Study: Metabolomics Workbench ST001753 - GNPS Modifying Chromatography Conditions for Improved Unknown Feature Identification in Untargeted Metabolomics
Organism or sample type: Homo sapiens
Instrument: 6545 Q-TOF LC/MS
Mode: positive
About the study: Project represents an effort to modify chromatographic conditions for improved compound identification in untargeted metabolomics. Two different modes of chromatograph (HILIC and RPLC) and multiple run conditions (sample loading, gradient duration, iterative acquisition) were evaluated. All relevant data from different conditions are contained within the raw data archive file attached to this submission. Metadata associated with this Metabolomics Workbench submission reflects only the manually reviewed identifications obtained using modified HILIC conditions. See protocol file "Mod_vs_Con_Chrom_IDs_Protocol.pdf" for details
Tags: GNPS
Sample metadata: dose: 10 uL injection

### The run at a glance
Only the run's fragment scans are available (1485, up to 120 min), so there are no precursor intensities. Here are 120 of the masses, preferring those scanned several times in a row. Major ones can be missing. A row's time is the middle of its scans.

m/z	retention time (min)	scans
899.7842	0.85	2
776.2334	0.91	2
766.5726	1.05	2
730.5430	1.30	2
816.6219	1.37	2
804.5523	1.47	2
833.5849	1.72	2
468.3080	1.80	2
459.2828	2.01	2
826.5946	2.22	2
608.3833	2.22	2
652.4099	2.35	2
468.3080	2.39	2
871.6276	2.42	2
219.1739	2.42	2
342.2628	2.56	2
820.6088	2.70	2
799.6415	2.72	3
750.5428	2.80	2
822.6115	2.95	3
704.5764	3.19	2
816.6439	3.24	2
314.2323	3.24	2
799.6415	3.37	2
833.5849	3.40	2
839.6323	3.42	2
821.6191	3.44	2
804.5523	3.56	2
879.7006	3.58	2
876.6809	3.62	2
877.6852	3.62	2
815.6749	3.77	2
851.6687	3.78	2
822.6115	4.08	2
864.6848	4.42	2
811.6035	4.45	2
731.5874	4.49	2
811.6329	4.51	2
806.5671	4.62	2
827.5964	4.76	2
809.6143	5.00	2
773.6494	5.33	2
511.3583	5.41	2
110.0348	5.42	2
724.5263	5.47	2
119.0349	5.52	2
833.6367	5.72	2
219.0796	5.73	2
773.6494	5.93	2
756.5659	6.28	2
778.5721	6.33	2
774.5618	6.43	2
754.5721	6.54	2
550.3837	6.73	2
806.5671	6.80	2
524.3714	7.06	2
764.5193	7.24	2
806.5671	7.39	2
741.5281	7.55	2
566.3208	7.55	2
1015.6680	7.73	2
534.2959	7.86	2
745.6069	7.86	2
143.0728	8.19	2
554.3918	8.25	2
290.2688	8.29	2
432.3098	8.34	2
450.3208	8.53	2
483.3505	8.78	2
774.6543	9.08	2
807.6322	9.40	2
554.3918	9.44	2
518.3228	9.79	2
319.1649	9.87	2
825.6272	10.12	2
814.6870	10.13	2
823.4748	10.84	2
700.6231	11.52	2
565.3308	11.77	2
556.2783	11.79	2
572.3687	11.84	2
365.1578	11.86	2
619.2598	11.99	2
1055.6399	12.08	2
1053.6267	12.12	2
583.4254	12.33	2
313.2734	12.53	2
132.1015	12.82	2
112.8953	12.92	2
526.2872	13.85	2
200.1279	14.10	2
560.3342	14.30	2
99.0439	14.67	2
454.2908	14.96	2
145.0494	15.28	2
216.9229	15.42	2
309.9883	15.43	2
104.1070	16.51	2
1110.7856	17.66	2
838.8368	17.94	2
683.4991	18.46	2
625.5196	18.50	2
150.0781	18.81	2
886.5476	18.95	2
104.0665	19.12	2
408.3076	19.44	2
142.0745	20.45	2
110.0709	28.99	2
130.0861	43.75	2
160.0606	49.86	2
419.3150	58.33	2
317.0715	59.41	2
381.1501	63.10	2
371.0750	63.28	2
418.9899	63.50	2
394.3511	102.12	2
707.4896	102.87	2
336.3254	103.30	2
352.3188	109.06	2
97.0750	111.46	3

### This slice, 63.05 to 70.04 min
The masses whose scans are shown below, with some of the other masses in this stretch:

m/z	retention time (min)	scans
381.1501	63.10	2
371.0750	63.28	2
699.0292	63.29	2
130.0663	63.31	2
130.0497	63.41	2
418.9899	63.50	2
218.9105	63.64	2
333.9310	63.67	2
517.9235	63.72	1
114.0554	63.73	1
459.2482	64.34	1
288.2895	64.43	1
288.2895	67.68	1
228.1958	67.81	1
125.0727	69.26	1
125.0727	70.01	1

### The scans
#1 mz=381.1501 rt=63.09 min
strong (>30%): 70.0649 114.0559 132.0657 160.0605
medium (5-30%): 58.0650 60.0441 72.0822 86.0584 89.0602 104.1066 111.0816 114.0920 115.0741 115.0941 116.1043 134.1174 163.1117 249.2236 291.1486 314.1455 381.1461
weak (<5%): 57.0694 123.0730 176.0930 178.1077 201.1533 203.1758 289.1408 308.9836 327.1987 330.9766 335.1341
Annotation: [M+H]+ of C14H24N2O10; best candidate, uncertain: EGTA, O=C(O)CN(CCOCCOCCN(CC(=O)O)CC(=O)O)CC(=O)O. Estimated probability 0.52. Class: Carboxylic acids and derivatives.
Annotated peaks:
m/z 57.0694 C4H9+
m/z 58.0650 C3H8N+
m/z 60.0441 C2H6NO+
m/z 70.0649 C4H8N+
m/z 89.0602 C4H9O2+
m/z 104.1066 C5H14NO+
m/z 114.0920 C6H12NO+
m/z 132.0657 C5H10NO3+
m/z 134.1174 C6H16NO2+
m/z 160.0605 C6H10NO4+
m/z 163.1117 C11H15O+
m/z 203.1758 C10H23N2O2+ (C4H2O8 lost)
m/z 314.1455 C11H24NO9+ (C3HNO lost)
m/z 381.1461 precursor
Structure candidates for C14H24N2O10 [M+H]+, most likely first:
EGTA, O=C(O)CN(CCOCCOCCN(CC(=O)O)CC(=O)O)CC(=O)O 52%
CCN(CC(=O)O)C(OCCOC(C(=O)O)N(CC)CC(=O)O)C(=O)O 5%
CC(OCCN(CC(=O)O)CC(=O)O)OCCN(CC(=O)O)CC(=O)O 5%
C=C(OO)N(CCOCCOCCN(CC(=O)O)CC(=O)O)C(=C)OO 3%
O=C(O)CN(CCN(CC(=O)OCCO)CC(=O)OCCO)CC(=O)O 3%
none of these 32%

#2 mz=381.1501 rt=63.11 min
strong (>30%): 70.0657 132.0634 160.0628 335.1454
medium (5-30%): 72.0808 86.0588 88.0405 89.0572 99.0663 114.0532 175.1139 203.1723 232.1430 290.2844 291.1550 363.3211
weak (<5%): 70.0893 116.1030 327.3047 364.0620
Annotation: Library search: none. Candidate ion formulas, none certain: C15H21N6O6+ 0.12. Precursor loses CH2O2 to 335.1454. Low-mass fragments fit 99.0663 C3H7N4+, 72.0808 C4H10N+, 70.0657 C4H8N+.

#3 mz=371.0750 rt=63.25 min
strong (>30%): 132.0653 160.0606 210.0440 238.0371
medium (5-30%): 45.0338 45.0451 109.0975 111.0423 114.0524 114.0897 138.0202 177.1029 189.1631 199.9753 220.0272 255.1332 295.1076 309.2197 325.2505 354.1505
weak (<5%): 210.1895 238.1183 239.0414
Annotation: Ion formula probably C11H19N2O10S+. Estimated probability 0.66. Class: Carboxylic acids and derivatives.
Annotated peaks:
m/z 45.0338 C2H5O+
m/z 132.0653 C5H10NO3+
m/z 160.0606 C6H10NO4+
m/z 177.1029 C10H13N2O+
m/z 210.0440 C6H12NO5S+ (C5H7NO5 lost)
m/z 220.0272 C7H10NO5S+ (C4H9NO5 lost)
m/z 238.0371 C7H12NO6S+ (C4H7NO4 lost)
Structure candidates for C11H18N2O10S [M+H]+, most likely first:
O=C(O)CN(CCN(CC(=O)O)CC(=O)CS(=O)(=O)O)CC(=O)O (in silico) 17%
none of these 83%

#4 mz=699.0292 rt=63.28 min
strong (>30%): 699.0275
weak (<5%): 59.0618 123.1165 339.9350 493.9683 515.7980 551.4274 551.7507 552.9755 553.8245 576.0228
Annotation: Likely inorganic or metal-containing ion. Estimated probability 0.65.

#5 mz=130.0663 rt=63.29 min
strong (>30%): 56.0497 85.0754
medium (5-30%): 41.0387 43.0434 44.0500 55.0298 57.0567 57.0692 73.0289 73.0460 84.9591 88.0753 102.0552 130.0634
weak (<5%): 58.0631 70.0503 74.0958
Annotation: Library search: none. No formula scored well. Low-mass fragments fit 57.0692 C4H9+.

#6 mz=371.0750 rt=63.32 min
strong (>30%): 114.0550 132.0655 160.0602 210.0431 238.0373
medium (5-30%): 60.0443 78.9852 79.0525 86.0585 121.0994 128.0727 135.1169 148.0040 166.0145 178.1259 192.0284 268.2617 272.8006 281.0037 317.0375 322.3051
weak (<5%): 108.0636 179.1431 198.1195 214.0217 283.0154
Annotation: Ion formula probably C11H19N2O10S+. Estimated probability 0.66. Class: Carboxylic acids and derivatives.
Annotated peaks:
m/z 60.0443 C2H6NO+
m/z 78.9852 CH3O2S+
m/z 114.0550 C5H8NO2+
m/z 132.0655 C5H10NO3+
m/z 135.1169 C10H15+
m/z 160.0602 C6H10NO4+
m/z 192.0284 C9H6NO4+
m/z 210.0431 C6H12NO5S+ (C5H7NO5 lost)
m/z 238.0373 C7H12NO6S+ (C4H7NO4 lost)
Structure candidates for C11H18N2O10S [M+H]+, most likely first:
O=C(O)CN(CCN(CC(=O)O)CC(=O)CS(=O)(=O)O)CC(=O)O (in silico) 17%
none of these 83%

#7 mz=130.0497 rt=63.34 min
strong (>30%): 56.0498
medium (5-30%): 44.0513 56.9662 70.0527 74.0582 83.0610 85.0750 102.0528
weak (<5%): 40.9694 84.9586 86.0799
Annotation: Composition C5H8NO3+; not identified further. Estimated probability 1.00. Class: Carboxylic acids and derivatives.
Annotated peaks:
m/z 56.0498 C3H6N+ (C2H2O3 lost)
Structure candidates for C5H7NO3 [M+H]+, most likely first:
Pyroglutamic acid, O=C1CCC(C(=O)O)N1 11%
none of these 89%

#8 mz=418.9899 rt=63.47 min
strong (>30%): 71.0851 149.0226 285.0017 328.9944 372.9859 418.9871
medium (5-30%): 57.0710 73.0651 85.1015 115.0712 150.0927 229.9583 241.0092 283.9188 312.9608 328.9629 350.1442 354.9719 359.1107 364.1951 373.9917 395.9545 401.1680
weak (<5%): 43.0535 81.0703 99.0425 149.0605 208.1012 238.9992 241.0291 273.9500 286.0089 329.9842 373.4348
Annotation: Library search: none. Candidate ion formulas, none certain: C14H16BrN2O6S+ 0.21. Precursor loses CH2O2 to 372.9859. Low-mass fragments fit 85.1015 C6H13+, 73.0651 C4H9O+, 71.0851 C5H11+.

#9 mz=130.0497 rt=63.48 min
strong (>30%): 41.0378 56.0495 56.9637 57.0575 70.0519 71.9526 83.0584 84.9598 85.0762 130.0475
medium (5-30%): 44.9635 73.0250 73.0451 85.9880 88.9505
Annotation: Ion formula probably C5H8NO3+. Much of the strong signal is not assigned to this ion.

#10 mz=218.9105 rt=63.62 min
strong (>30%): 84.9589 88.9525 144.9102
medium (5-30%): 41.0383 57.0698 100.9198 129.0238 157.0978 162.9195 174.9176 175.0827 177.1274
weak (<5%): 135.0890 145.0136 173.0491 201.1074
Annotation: Likely inorganic or metal-containing ion. Estimated probability 0.80.

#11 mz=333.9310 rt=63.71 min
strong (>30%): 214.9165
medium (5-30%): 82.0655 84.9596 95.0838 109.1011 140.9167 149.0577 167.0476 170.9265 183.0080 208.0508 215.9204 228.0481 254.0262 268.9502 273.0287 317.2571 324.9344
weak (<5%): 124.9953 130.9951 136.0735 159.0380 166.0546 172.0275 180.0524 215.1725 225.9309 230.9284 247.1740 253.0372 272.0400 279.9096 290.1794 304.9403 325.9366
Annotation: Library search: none. No formula scored well. Low-mass fragments fit 109.1011 C8H13+, 82.0655 C5H8N+.

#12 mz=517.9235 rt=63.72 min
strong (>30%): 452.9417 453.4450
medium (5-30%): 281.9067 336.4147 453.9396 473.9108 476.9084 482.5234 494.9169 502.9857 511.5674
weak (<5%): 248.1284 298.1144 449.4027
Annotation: Likely inorganic or metal-containing ion. Estimated probability 0.65.

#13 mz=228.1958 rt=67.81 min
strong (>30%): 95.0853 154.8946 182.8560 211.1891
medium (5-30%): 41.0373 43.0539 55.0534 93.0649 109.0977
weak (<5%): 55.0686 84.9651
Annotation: Composition C13H26NO2+; not identified further.

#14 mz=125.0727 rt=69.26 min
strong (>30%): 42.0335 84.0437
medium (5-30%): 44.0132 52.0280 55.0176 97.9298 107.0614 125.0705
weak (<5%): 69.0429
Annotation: Composition C6H9N2O+; not identified further. Estimated probability 0.91.
Annotated peaks:
m/z 42.0335 C2H4N+ (C4H5NO lost)
m/z 44.0132 CH2NO+ (C5H7N lost)
m/z 55.0176 C3H3O+ (C3H6N2 lost)
m/z 84.0437 C4H6NO+ (C2H3N lost)
m/z 125.0705 precursor

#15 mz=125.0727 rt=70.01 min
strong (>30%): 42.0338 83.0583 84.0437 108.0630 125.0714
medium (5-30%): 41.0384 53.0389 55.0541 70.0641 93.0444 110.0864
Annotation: Composition C6H9N2O+; not identified further. Estimated probability 0.91.
Annotated peaks:
m/z 41.0384 C3H5+ (C3H4N2O lost)
m/z 42.0338 C2H4N+ (C4H5NO lost)
m/z 53.0389 C4H5+ (C2H4N2O lost)
m/z 55.0541 C4H7+ (C2H2N2O lost)
m/z 70.0641 C4H8N+ (C2HNO lost)
m/z 84.0437 C4H6NO+ (C2H3N lost)
m/z 93.0444 C5H5N2+ (CH4O lost)
m/z 125.0714 precursor

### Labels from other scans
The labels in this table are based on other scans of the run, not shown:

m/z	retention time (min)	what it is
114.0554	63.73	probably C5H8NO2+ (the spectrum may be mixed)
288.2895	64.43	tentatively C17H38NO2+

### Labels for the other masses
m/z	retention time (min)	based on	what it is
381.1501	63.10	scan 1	tentatively EGTA, C14H24N2O10 [M+H]+, usually a lab contaminant
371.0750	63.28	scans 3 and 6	tentatively C11H19N2O10S+
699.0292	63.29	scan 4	probably an inorganic or metal-containing ion
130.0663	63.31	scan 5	unassigned
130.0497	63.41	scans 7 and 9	C5H8NO3+
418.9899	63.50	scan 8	unassigned
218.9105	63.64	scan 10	probably an inorganic or metal-containing ion
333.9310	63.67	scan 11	unassigned
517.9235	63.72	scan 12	probably an inorganic or metal-containing ion
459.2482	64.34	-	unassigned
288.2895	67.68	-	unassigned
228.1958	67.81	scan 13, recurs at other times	probably C13H26NO2+ (perhaps background, or a peak's tail)
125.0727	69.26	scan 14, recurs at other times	C6H9N2O+ (perhaps background, or a peak's tail)
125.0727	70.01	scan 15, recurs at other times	C6H9N2O+ (perhaps background, or a peak's tail)